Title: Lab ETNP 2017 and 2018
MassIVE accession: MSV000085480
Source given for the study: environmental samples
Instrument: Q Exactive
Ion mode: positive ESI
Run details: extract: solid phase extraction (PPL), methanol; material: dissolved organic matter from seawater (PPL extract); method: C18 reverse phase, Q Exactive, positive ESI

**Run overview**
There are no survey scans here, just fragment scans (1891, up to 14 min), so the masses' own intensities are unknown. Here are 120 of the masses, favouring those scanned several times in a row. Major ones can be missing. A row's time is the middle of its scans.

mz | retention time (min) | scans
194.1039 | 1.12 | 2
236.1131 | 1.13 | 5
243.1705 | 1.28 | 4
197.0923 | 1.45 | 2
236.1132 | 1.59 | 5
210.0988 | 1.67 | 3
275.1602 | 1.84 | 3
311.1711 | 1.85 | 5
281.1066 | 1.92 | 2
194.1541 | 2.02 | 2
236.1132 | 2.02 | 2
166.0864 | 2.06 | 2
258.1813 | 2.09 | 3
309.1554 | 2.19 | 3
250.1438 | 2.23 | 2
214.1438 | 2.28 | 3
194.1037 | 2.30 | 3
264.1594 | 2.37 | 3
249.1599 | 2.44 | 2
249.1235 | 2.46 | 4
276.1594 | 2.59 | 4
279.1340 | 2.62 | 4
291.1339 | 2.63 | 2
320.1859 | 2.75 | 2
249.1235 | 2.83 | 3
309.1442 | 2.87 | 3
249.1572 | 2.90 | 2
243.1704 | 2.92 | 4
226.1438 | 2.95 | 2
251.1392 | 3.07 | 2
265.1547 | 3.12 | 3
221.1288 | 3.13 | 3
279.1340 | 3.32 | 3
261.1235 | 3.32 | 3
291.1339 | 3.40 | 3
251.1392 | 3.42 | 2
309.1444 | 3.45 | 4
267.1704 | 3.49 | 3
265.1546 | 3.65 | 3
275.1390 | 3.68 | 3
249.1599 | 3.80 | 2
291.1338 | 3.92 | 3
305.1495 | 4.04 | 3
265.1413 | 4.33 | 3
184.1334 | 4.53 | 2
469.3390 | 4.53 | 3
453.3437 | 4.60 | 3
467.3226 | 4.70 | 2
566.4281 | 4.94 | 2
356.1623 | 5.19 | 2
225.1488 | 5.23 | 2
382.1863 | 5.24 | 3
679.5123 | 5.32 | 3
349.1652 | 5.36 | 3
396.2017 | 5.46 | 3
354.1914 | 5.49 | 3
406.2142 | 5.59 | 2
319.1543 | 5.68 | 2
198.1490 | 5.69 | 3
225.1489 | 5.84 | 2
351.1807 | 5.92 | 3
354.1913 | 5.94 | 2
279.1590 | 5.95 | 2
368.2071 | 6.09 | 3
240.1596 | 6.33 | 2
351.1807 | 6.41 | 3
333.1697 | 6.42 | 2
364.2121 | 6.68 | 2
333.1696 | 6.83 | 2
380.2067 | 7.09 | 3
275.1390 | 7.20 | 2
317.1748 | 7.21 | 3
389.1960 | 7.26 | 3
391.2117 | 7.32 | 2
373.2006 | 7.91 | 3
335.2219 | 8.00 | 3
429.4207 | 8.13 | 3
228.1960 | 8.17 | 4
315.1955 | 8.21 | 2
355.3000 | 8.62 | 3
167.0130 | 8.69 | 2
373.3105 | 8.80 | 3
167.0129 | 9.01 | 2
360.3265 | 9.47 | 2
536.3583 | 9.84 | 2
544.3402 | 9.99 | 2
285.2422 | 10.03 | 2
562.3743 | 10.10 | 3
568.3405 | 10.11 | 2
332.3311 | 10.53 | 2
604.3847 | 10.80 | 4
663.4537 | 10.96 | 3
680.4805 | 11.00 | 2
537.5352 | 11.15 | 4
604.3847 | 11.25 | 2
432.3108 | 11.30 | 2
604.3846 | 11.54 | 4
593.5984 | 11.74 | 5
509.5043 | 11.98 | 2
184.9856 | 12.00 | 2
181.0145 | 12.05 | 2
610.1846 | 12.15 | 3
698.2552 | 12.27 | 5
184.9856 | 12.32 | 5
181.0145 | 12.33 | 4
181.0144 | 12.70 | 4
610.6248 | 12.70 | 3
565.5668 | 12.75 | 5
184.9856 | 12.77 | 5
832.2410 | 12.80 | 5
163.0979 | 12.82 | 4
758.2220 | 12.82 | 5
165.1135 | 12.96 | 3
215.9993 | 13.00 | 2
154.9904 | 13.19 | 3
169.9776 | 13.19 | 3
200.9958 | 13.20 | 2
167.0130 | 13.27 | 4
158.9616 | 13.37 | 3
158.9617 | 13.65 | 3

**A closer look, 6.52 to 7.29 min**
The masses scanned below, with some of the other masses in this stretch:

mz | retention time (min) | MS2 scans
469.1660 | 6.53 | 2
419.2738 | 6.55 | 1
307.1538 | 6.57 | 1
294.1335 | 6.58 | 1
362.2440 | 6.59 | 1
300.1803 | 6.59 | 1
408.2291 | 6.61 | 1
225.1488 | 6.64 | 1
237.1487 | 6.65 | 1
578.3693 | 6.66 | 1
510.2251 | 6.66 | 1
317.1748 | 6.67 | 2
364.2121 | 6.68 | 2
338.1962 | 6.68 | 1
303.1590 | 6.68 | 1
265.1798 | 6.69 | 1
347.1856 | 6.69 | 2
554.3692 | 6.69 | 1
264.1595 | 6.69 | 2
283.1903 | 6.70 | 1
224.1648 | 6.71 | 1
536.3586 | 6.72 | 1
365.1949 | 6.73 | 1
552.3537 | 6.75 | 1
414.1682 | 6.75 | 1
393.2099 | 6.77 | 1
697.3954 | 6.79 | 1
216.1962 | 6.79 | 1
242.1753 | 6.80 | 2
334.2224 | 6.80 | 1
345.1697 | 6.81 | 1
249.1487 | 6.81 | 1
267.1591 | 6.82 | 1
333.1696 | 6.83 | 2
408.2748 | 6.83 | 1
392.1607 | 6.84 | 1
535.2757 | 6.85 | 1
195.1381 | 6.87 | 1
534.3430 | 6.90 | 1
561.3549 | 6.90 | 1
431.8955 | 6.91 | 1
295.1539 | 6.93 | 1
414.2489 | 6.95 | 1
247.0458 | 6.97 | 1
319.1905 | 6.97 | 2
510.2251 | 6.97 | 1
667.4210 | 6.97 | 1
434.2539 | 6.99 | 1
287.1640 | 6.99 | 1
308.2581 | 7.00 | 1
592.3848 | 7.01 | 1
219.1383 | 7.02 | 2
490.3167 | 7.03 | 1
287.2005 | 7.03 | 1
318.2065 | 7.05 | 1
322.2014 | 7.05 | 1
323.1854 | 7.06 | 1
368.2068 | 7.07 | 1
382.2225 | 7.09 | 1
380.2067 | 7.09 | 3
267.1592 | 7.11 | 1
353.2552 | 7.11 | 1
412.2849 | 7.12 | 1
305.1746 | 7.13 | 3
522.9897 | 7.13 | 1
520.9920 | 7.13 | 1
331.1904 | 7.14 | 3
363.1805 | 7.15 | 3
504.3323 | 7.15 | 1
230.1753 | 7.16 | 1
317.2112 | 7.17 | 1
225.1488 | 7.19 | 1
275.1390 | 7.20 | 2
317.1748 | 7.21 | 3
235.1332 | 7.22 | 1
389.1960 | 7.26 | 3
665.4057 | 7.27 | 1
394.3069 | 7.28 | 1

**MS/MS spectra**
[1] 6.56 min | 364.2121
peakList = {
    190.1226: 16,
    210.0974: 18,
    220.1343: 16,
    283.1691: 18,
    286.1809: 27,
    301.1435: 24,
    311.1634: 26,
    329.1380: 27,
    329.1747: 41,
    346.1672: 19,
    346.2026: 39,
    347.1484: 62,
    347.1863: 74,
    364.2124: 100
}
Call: The ion is C20H30NO5+. Estimated probability 0.99.
Fragment ions:
  m/z 190.1226 C12H16NO+ (C8H14O4 lost)
  m/z 283.1691 C19H23O2+
  m/z 286.1809 C18H24NO2+ (C2H6O3 lost)
  m/z 301.1435 C18H21O4+
  m/z 311.1634 C20H23O3+ (2 H2O + NH3 lost)
  m/z 329.1747 C20H25O4+ (H2O + NH3 lost)
  m/z 346.2026 C20H28NO4+ (H2O lost)
  m/z 347.1863 C20H27O5+ (NH3 lost)
  m/z 364.2124 C20H30NO5+ precursor

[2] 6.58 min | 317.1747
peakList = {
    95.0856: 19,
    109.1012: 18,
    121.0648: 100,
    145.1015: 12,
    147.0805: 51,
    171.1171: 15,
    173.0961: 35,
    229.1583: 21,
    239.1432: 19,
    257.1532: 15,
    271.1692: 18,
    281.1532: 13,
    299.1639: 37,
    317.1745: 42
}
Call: The ion is C19H25O4+. Estimated probability 1.00.
Fragment ions:
  m/z 95.0856 C7H11+
  m/z 109.1012 C8H13+
  m/z 121.0648 C8H9O+ (C11H16O3 lost)
  m/z 145.1015 C11H13+ (C8H12O4 lost)
  m/z 147.0805 C10H11O+ (C9H14O3 lost)
  m/z 171.1171 C13H15+ (C6H10O4 lost)
  m/z 173.0961 C12H13O+ (C7H12O3 lost)
  m/z 229.1583 C16H21O+ (C3H4O3 lost)
  m/z 239.1432 C17H19O+ (C2H6O3 lost)
  m/z 257.1532 C17H21O2+ (C2H4O2 lost)
  m/z 271.1692 C18H23O2+ (CH2O2 lost)
  m/z 281.1532 C19H21O2+ (2 H2O lost)
  m/z 299.1639 C19H23O3+ (H2O lost)
  m/z 317.1745 C19H25O4+ precursor

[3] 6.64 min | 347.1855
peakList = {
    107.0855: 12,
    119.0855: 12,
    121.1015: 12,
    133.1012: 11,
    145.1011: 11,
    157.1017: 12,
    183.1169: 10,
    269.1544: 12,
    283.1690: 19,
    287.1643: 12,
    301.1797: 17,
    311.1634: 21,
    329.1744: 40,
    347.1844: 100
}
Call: The ion is C20H27O5+. Estimated probability 0.99.
Fragment ions:
  m/z 107.0855 C8H11+
  m/z 119.0855 C9H11+
  m/z 145.1011 C11H13+
  m/z 157.1017 C12H13+ (C8H14O5 lost)
  m/z 183.1169 C14H15+ (C6H12O5 lost)
  m/z 269.1544 C18H21O2+ (C2H6O3 lost)
  m/z 283.1690 C19H23O2+ (CH2O2 + H2O lost)
  m/z 287.1643 C18H23O3+ (C2H4O2 lost)
  m/z 301.1797 C19H25O3+ (CH2O2 lost)
  m/z 311.1634 C20H23O3+ (2 H2O lost)
  m/z 329.1744 C20H25O4+ (H2O lost)
  m/z 347.1844 C20H27O5+ precursor

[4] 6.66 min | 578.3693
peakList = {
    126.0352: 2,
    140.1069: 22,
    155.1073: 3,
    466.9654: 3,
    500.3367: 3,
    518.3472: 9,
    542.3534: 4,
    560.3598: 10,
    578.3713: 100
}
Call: Best ion formula, uncertain: C32H52NO8+. Estimated probability 0.80.
Fragment ions:
  m/z 140.1069 C8H14NO+
  m/z 155.1073 C9H15O2+
  m/z 500.3367 C30H46NO5+ (C2H6O3 lost)
  m/z 518.3472 C30H48NO6+ (C2H4O2 lost)
  m/z 560.3598 C32H50NO7+ (H2O lost)
  m/z 578.3713 C32H52NO8+ precursor

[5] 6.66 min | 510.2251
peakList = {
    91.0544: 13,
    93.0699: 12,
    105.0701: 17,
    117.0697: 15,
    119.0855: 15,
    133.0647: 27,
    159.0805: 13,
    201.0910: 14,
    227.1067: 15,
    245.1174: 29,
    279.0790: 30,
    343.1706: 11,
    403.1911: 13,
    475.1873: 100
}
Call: Best ion formula, uncertain: C26H37ClNO7+. Estimated probability 0.53.
Fragment ions:
  m/z 91.0544 C7H7+
  m/z 93.0699 C7H9+
  m/z 105.0701 C8H9+
  m/z 117.0697 C9H9+
  m/z 119.0855 C9H11+
  m/z 133.0647 C9H9O+
  m/z 159.0805 C11H11O+
  m/z 201.0910 C13H13O2+
  m/z 227.1067 C15H15O2+
  m/z 245.1174 C15H17O3+
  m/z 279.0790 C15H16ClO3+
  m/z 343.1706 C24H23O2+
  m/z 403.1911 C23H30ClNO3+•
  m/z 475.1873 C26H32ClO6+ (H2O + NH3 lost)

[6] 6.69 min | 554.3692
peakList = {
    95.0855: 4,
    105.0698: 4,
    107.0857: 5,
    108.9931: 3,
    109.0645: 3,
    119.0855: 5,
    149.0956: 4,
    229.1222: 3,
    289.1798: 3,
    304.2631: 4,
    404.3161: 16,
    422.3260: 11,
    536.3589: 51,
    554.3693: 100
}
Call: The ion is C30H52NO8+. Estimated probability 0.95.
Fragment ions:
  m/z 95.0855 C7H11+
  m/z 105.0698 C8H9+
  m/z 107.0857 C8H11+
  m/z 109.0645 C7H9O+
  m/z 119.0855 C9H11+
  m/z 149.0956 C10H13O+
  m/z 229.1222 C15H17O2+
  m/z 289.1798 C18H25O3+
  m/z 304.2631 C20H34NO+
  m/z 404.3161 C25H42NO3+ (C5H10O5 lost)
  m/z 422.3260 C25H44NO4+ (C5H8O4 lost)
  m/z 536.3589 C30H50NO7+ (H2O lost)
  m/z 554.3693 C30H52NO8+ precursor

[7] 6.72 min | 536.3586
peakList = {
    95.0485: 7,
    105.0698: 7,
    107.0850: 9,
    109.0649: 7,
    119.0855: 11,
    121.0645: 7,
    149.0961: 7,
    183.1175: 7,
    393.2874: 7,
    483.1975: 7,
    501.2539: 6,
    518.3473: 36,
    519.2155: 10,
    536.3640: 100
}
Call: Precursor loses H2O to 518.3473. Ranked ion formulas (unconfirmed): C30H50NO7+ 0.94. The first would be C30H49NO7 as [M+H]+. If C30H50NO7+: assigned ions: 518.3473 C30H48NO6+, 183.1175 C14H15+, 149.0961 C10H13O+, 121.0645 C8H9O+, 119.0855 C9H11+, 109.0649 C7H9O+, 107.0850 C8H11+, 105.0698 C8H9+, 95.0485 C6H7O+.

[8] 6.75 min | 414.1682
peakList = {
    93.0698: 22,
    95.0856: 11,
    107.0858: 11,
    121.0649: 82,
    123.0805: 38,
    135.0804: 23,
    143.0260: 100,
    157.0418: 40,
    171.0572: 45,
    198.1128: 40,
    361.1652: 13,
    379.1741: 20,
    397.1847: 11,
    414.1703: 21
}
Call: Small ions: 135.0804 C9H11O+, 123.0805 C8H11O+, 121.0649 C8H9O+, 107.0858 C8H11+, 95.0856 C7H11+, 93.0698 C7H9+. Ranked ion formulas (unconfirmed): C19H29NO7P+ 0.18.

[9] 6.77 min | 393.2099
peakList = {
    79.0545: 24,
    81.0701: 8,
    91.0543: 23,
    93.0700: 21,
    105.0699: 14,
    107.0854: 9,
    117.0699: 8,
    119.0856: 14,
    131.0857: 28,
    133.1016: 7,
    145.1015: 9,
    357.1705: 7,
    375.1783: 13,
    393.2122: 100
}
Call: Small ions: 145.1015 C11H13+, 131.0857 C10H11+, 119.0856 C9H11+, 117.0699 C9H9+, 107.0854 C8H11+, 105.0699 C8H9+, 93.0700 C7H9+, 91.0543 C7H7+, 81.0701 C6H9+, 79.0545 C6H7+. Commonly read as 91.0543 (benzyl or tropylium), though other structures fit. Ranked ion formulas (unconfirmed): C22H33O4S+ 0.45; C16H34NaO9+ 0.27.

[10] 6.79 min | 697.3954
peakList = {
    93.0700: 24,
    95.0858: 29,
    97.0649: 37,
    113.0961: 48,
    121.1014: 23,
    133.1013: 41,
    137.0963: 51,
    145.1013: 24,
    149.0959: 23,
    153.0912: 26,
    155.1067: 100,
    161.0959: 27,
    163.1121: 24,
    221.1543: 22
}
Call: Best ion formula, uncertain: C40H57O10+. Estimated probability 0.72.
Fragment ions:
  m/z 93.0700 C7H9+
  m/z 95.0858 C7H11+
  m/z 97.0649 C6H9O+
  m/z 113.0961 C7H13O+
  m/z 137.0963 C9H13O+
  m/z 145.1013 C11H13+
  m/z 149.0959 C10H13O+
  m/z 153.0912 C9H13O2+
  m/z 155.1067 C9H15O2+
  m/z 161.0959 C11H13O+
  m/z 163.1121 C11H15O+
  m/z 221.1543 C14H21O2+

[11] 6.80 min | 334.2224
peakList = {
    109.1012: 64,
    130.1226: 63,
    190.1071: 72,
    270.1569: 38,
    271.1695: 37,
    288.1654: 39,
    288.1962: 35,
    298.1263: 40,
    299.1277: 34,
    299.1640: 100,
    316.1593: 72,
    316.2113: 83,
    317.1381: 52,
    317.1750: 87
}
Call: The ion is C16H32NO6+. A better scan would help confirm this.

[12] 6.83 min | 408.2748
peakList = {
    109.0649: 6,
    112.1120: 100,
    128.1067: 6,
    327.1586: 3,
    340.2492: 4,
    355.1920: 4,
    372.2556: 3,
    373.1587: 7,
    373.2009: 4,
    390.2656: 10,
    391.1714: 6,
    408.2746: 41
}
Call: Likely formula C23H37NO5 ([M+H]+, ion C23H38NO5+). Estimated probability 0.85.
Fragment ions:
  m/z 109.0649 C7H9O+
  m/z 112.1120 C7H14N+
  m/z 128.1067 C7H14NO+
  m/z 408.2746 C23H38NO5+ precursor

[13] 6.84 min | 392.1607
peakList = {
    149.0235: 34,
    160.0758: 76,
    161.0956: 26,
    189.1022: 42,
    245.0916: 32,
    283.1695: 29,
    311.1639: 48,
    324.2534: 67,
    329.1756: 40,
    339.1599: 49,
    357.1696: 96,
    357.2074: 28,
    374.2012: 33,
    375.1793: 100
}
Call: Unknown.

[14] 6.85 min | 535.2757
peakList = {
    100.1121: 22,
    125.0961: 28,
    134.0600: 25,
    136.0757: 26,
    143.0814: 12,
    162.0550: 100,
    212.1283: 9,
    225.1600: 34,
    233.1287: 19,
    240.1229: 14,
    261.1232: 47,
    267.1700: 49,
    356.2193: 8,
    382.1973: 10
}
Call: Small ions: 143.0814 C6H11N2O2+, 136.0757 C8H10NO+, 125.0961 C8H13O+, 100.1121 C6H14N+. Commonly read as 136.0757 (tyrosine immonium), though other structures fit.

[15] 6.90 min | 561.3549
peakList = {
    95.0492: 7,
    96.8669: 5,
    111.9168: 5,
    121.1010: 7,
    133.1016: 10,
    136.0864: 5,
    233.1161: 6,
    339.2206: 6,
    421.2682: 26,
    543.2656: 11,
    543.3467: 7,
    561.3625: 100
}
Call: Small ions: 95.0492 C6H7O+.

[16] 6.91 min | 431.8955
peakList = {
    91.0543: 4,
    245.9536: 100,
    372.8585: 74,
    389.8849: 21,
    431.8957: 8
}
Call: Reads as inorganic or metal-containing ion. Estimated probability 0.65.

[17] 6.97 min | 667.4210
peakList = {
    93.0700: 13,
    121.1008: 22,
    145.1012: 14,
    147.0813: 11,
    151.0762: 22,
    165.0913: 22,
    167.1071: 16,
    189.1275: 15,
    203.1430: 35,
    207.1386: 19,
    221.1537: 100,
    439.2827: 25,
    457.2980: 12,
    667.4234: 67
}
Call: Best ion formula, uncertain: C40H59O8+. Estimated probability 0.79.
Fragment ions:
  m/z 93.0700 C7H9+
  m/z 145.1012 C11H13+
  m/z 147.0813 C10H11O+
  m/z 151.0762 C9H11O2+
  m/z 165.0913 C10H13O2+
  m/z 167.1071 C10H15O2+
  m/z 189.1275 C13H17O+
  m/z 203.1430 C14H19O+
  m/z 207.1386 C13H19O2+
  m/z 221.1537 C14H21O2+
  m/z 667.4234 C40H59O8+ precursor

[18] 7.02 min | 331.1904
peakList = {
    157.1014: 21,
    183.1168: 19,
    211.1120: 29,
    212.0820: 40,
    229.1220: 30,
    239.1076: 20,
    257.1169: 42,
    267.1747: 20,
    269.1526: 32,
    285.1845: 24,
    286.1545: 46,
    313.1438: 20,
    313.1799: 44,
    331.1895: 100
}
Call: Precursor loses H2O to 313.1799, CH2O2 to 285.1845, CH2O2 + H2O to 267.1747. Small ions: 157.1014 C12H13+.

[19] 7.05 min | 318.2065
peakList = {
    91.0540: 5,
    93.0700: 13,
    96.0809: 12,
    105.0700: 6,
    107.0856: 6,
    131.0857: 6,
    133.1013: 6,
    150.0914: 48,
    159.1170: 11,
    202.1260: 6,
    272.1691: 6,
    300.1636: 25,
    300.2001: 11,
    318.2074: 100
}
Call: The ion is C19H28NO3+. Estimated probability 0.99.
Fragment ions:
  m/z 91.0540 C7H7+
  m/z 93.0700 C7H9+
  m/z 96.0809 C6H10N+
  m/z 105.0700 C8H9+
  m/z 107.0856 C8H11+
  m/z 131.0857 C10H11+ (C9H17NO3 lost)
  m/z 150.0914 C9H12NO+ (C10H16O2 lost)
  m/z 159.1170 C12H15+ (C7H13NO3 lost)
  m/z 318.2074 C19H28NO3+ precursor

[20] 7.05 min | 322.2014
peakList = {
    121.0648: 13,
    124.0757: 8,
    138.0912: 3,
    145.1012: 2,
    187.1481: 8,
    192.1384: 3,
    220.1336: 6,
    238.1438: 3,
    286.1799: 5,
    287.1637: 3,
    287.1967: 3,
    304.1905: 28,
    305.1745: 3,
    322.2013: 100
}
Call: The ion is C18H28NO4+. Estimated probability 1.00.
Fragment ions:
  m/z 121.0648 C8H9O+
  m/z 124.0757 C7H10NO+ (C11H18O3 lost)
  m/z 138.0912 C8H12NO+ (C10H16O3 lost)
  m/z 145.1012 C11H13+ (C7H15NO4 lost)
  m/z 187.1481 C14H19+ (C4H9NO4 lost)
  m/z 192.1384 C12H18NO+ (C6H10O3 lost)
  m/z 220.1336 C13H18NO2+ (C5H10O2 lost)
  m/z 238.1438 C13H20NO3+ (C5H8O lost)
  m/z 286.1799 C18H24NO2+ (2 H2O lost)
  m/z 287.1637 C18H23O3+ (H2O + NH3 lost)
  m/z 304.1905 C18H26NO3+ (H2O lost)
  m/z 305.1745 C18H25O4+ (NH3 lost)
  m/z 322.2013 C18H28NO4+ precursor

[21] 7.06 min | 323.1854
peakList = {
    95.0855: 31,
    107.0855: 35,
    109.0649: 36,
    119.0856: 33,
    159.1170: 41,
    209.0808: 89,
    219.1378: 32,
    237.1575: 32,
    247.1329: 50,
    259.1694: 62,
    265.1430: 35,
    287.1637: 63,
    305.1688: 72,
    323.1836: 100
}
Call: The ion is C18H27O5+. Estimated probability 0.99.
Fragment ions:
  m/z 95.0855 C7H11+
  m/z 107.0855 C8H11+
  m/z 109.0649 C7H9O+
  m/z 119.0856 C9H11+
  m/z 159.1170 C12H15+ (C6H12O5 lost)
  m/z 209.0808 C11H13O4+ (C7H14O lost)
  m/z 219.1378 C14H19O2+ (C4H8O3 lost)
  m/z 247.1329 C15H19O3+ (C3H8O2 lost)
  m/z 259.1694 C17H23O2+ (CH2O2 + H2O lost)
  m/z 265.1430 C15H21O4+ (C3H6O lost)
  m/z 287.1637 C18H23O3+ (2 H2O lost)
  m/z 323.1836 C18H27O5+ precursor

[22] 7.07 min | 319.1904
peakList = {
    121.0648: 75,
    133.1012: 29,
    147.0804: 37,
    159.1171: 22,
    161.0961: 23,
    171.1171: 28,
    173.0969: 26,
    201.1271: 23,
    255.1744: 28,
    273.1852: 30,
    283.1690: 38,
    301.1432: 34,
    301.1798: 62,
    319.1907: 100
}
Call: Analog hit: parthenolide | C=C1C(=O)OC2C1CCC(C)=CCCC1(C)OC21 | [M+H]+ | delta +70.0419 | +C4H6O. Formula C19H26O4, [M+H]+. The formula is firmer than the structure.
Fragment ions:
  m/z 121.0648 C8H9O+ (C11H18O3 lost)
  m/z 147.0804 C10H11O+ (C9H16O3 lost)
  m/z 159.1171 C12H15+ (C7H12O4 lost)
  m/z 161.0961 C11H13O+ (C8H14O3 lost)
  m/z 171.1171 C13H15+ (C6H12O4 lost)
  m/z 173.0969 C12H13O+ (C7H14O3 lost)
  m/z 201.1271 C14H17O+ (C5H10O3 lost)
  m/z 255.1744 C18H23O+ (CH2O2 + H2O lost)
  m/z 273.1852 C18H25O2+ (CH2O2 lost)
  m/z 283.1690 C19H23O2+ (2 H2O lost)
  m/z 301.1798 C19H25O3+ (H2O lost)
  m/z 319.1907 C19H27O4+ precursor

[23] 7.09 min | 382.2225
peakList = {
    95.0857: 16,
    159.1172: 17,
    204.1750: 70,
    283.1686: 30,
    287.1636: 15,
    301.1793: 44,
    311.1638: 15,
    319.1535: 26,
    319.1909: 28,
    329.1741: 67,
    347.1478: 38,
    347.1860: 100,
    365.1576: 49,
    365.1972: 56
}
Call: The ion is C20H32NO6+. Estimated probability 1.00.
Fragment ions:
  m/z 95.0857 C7H11+
  m/z 159.1172 C12H15+
  m/z 204.1750 C14H22N+ (C6H10O6 lost)
  m/z 283.1686 C19H23O2+
  m/z 287.1636 C18H23O3+
  m/z 301.1793 C19H25O3+
  m/z 311.1638 C20H23O3+
  m/z 319.1535 C18H23O5+
  m/z 319.1909 C19H27O4+ (CH5NO2 lost)
  m/z 329.1741 C20H25O4+ (2 H2O + NH3 lost)
  m/z 347.1860 C20H27O5+ (H2O + NH3 lost)
  m/z 365.1972 C20H29O6+ (NH3 lost)

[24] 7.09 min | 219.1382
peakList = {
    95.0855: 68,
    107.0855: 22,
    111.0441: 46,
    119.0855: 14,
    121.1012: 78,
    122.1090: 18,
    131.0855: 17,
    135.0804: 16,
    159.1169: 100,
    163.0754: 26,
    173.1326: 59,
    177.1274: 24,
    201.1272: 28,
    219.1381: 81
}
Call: The ion is C14H19O2+. Estimated probability 0.99.
Fragment ions:
  m/z 95.0855 C7H11+ (C7H8O2 lost)
  m/z 107.0855 C8H11+ (C6H8O2 lost)
  m/z 111.0441 C6H7O2+ (C8H12 lost)
  m/z 119.0855 C9H11+ (C5H8O2 lost)
  m/z 131.0855 C10H11+ (C4H8O2 lost)
  m/z 135.0804 C9H11O+ (C5H8O lost)
  m/z 159.1169 C12H15+ (C2H4O2 lost)
  m/z 163.0754 C10H11O2+ (C4H8 lost)
  m/z 173.1326 C13H17+ (CH2O2 lost)
  m/z 177.1274 C12H17O+ (C2H2O lost)
  m/z 201.1272 C14H17O+ (H2O lost)
  m/z 219.1381 C14H19O2+ precursor

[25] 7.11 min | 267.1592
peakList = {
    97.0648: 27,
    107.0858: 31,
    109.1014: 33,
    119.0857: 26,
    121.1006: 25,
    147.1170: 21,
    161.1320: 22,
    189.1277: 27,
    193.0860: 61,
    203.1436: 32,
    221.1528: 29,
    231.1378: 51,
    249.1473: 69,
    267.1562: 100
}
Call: Precursor loses 2 H2O to 231.1378, CH2O2 to 221.1528, CH2O2 + H2O to 203.1436. Small ions: 161.1320 C12H17+, 147.1170 C11H15+, 119.0857 C9H11+, 109.1014 C8H13+, 107.0858 C8H11+, 97.0648 C6H9O+.

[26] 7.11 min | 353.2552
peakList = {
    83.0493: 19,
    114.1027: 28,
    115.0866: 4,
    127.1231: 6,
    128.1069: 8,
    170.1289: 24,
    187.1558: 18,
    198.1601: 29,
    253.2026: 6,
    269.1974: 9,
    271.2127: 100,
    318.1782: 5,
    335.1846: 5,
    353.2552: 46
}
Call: Best ion formula, uncertain: C18H33N4O3+. Estimated probability 0.72.
Fragment ions:
  m/z 83.0493 C5H7O+
  m/z 114.1027 C5H12N3+
  m/z 115.0866 C5H11N2O+
  m/z 127.1231 C7H15N2+
  m/z 128.1069 C7H14NO+
  m/z 170.1289 C8H16N3O+ (C10H17NO2 lost)
  m/z 187.1558 C8H19N4O+ (C10H14O2 lost)
  m/z 198.1601 C10H20N3O+ (C8H13NO2 lost)
  m/z 253.2026 C13H25N4O+ (C5H8O2 lost)
  m/z 269.1974 C13H25N4O2+ (C5H8O lost)
  m/z 271.2127 C13H27N4O2+ (C5H6O lost)
  m/z 353.2552 C18H33N4O3+ precursor

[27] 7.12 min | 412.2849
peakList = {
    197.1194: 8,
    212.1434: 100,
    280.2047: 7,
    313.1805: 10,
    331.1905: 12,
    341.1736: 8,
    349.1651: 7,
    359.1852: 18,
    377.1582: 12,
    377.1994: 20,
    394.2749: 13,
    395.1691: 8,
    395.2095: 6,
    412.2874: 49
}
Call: Best ion formula, uncertain: C26H38NO3+. Estimated probability 0.62.
Fragment ions:
  m/z 212.1434 C15H18N+
  m/z 313.1805 C20H25O3+ (C6H13N lost)
  m/z 394.2749 C26H36NO2+ (H2O lost)
  m/z 412.2874 C26H38NO3+ precursor

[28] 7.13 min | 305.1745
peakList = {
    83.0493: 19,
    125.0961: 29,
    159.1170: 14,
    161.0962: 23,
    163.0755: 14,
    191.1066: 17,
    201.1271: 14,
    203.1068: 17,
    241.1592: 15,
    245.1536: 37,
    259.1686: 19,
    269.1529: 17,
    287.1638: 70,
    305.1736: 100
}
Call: The ion is C18H25O4+. Estimated probability 1.00.
Fragment ions:
  m/z 83.0493 C5H7O+
  m/z 125.0961 C8H13O+ (C10H12O3 lost)
  m/z 159.1170 C12H15+ (C6H10O4 lost)
  m/z 161.0962 C11H13O+ (C7H12O3 lost)
  m/z 163.0755 C10H11O2+ (C8H14O2 lost)
  m/z 191.1066 C12H15O2+ (C6H10O2 lost)
  m/z 201.1271 C14H17O+ (C4H8O3 lost)
  m/z 203.1068 C13H15O2+ (C5H10O2 lost)
  m/z 241.1592 C17H21O+ (CH2O2 + H2O lost)
  m/z 245.1536 C16H21O2+ (C2H4O2 lost)
  m/z 259.1686 C17H23O2+ (CH2O2 lost)
  m/z 269.1529 C18H21O2+ (2 H2O lost)
  m/z 287.1638 C18H23O3+ (H2O lost)
  m/z 305.1736 C18H25O4+ precursor

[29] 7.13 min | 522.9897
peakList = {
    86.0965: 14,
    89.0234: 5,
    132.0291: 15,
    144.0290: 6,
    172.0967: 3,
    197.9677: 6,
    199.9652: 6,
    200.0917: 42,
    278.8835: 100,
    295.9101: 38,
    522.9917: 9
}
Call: Small ions: 144.0290 C5H6NO4+, 89.0234 C3H5O3+, 86.0965 C5H12N+.

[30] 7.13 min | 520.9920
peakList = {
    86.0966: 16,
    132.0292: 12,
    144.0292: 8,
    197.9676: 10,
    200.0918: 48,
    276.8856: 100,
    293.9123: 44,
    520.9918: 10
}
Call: Small ions: 144.0292 C5H6NO4+, 86.0966 C5H12N+. Commonly read as 86.0966 (leucine or isoleucine immonium), though other structures fit.

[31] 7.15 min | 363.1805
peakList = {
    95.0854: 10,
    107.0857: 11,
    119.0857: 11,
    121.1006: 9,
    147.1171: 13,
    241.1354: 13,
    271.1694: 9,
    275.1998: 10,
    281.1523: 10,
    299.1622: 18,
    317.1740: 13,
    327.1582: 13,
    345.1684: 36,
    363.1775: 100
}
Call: Precursor loses 2 H2O to 327.1582, CH2O2 to 317.1740. Small ions: 147.1171 C11H15+, 119.0857 C9H11+, 107.0857 C8H11+, 95.0854 C7H11+.

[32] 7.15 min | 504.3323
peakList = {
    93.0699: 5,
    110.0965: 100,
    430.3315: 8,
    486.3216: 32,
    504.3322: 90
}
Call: The ion is C29H46NO6+. Estimated probability 0.99.
Fragment ions:
  m/z 93.0699 C7H9+
  m/z 110.0965 C7H12N+
  m/z 430.3315 C27H44NO3+ (C2H2O3 lost)
  m/z 486.3216 C29H44NO5+ (H2O lost)
  m/z 504.3322 C29H46NO6+ precursor

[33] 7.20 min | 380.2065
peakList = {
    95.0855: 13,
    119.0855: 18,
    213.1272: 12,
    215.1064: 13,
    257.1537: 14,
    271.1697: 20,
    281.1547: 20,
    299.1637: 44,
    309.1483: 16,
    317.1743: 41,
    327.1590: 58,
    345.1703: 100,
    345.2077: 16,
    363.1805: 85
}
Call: The ion is C20H30NO6+. Estimated probability 1.00.
Fragment ions:
  m/z 95.0855 C7H11+
  m/z 119.0855 C9H11+
  m/z 213.1272 C15H17O+ (C5H13NO5 lost)
  m/z 215.1064 C14H15O2+ (C6H15NO4 lost)
  m/z 257.1537 C17H21O2+ (C3H9NO4 lost)
  m/z 271.1697 C18H23O2+ (C2H7NO4 lost)
  m/z 299.1637 C19H23O3+
  m/z 309.1483 C20H21O3+
  m/z 317.1743 C19H25O4+ (CH5NO2 lost)
  m/z 327.1590 C20H23O4+ (2 H2O + NH3 lost)
  m/z 345.1703 C20H25O5+ (H2O + NH3 lost)
  m/z 363.1805 C20H27O6+ (NH3 lost)

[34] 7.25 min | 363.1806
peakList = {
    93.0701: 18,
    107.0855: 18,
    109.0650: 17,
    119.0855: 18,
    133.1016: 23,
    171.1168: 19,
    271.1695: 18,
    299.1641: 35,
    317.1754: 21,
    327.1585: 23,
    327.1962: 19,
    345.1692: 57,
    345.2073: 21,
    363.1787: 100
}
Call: The ion is C20H27O6+. A better scan would help confirm this. Estimated probability 0.98.
Fragment ions:
  m/z 93.0701 C7H9+
  m/z 107.0855 C8H11+
  m/z 109.0650 C7H9O+
  m/z 119.0855 C9H11+
  m/z 171.1168 C13H15+ (C7H12O6 lost)
  m/z 271.1695 C18H23O2+ (C2H4O4 lost)
  m/z 299.1641 C19H23O3+ (CH2O2 + H2O lost)
  m/z 317.1754 C19H25O4+ (CH2O2 lost)
  m/z 327.1585 C20H23O4+ (2 H2O lost)
  m/z 345.1692 C20H25O5+ (H2O lost)
  m/z 363.1787 C20H27O6+ precursor

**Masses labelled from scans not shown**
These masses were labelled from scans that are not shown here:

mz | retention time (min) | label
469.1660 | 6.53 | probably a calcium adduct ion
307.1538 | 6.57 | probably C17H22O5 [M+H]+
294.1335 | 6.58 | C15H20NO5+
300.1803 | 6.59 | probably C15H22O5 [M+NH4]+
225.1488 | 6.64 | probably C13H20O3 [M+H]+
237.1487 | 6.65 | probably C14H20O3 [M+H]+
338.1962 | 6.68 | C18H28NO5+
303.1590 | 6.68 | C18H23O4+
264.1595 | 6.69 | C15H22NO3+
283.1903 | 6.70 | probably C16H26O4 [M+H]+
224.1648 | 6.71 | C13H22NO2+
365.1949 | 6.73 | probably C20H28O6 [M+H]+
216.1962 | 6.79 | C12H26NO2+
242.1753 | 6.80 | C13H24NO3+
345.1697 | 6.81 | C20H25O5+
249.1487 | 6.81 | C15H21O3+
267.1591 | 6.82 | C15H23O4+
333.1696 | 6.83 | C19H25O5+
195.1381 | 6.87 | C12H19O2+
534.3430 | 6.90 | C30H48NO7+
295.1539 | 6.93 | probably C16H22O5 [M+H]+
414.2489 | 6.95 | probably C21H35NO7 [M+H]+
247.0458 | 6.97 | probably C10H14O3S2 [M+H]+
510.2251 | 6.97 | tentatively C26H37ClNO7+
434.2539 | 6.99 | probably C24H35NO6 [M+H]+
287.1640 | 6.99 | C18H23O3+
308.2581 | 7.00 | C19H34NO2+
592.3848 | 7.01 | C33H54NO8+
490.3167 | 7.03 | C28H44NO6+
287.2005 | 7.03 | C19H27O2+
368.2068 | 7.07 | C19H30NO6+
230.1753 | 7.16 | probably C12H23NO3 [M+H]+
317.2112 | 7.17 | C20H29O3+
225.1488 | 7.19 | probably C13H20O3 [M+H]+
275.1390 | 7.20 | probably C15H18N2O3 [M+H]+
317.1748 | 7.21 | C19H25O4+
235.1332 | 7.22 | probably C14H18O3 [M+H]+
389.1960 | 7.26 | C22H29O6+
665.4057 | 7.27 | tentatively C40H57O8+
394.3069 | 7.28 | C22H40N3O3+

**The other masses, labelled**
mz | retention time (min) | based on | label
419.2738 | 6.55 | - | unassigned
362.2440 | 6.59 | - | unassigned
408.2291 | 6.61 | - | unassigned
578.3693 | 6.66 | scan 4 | tentatively C32H52NO8+
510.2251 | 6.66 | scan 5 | tentatively C26H37ClNO7+
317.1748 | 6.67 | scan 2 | C19H25O4+
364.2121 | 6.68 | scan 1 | C20H30NO5+
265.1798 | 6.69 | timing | probably [M+H-H2O]+ of the molecule that gives 283.1903 (C16H26O4)
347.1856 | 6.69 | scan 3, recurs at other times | C20H27O5+ (perhaps background, or a peak's tail)
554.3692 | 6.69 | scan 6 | C30H52NO8+
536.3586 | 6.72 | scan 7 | unassigned
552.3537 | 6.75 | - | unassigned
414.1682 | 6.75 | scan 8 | unassigned
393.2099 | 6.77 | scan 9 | unassigned
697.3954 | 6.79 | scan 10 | tentatively C40H57O10+
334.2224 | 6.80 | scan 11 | probably C16H32NO6+
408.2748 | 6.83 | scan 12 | probably C23H37NO5 [M+H]+
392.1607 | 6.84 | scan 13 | unassigned
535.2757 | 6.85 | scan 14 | unassigned
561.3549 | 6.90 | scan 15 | unassigned
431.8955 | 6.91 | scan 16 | probably an inorganic or metal-containing ion
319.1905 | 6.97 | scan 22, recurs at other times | probably C19H26O4 [M+H]+ (perhaps background, or a peak's tail)
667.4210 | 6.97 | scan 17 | tentatively C40H59O8+
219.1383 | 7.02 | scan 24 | C14H19O2+
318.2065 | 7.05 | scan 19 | C19H28NO3+
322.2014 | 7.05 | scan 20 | C18H28NO4+
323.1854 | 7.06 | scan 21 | C18H27O5+
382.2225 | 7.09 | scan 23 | C20H32NO6+
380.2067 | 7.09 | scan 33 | C20H30NO6+
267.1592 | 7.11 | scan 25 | unassigned
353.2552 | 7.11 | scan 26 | tentatively C18H33N4O3+
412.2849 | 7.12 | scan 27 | tentatively C26H38NO3+
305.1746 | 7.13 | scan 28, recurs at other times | C18H25O4+ (perhaps background, or a peak's tail)
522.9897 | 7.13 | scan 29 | unassigned
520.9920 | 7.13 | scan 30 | unassigned
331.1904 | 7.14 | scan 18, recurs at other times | unassigned (perhaps background, or a peak's tail)
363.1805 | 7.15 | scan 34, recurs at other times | probably C20H27O6+ (perhaps background, or a peak's tail)
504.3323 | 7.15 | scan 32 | C29H46NO6+

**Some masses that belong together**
- At 6.70 min, 2 masses probably come from one molecule, C16H26O4: 283.1903 [M+H]+ and 265.1798 [M+H-H2O]+.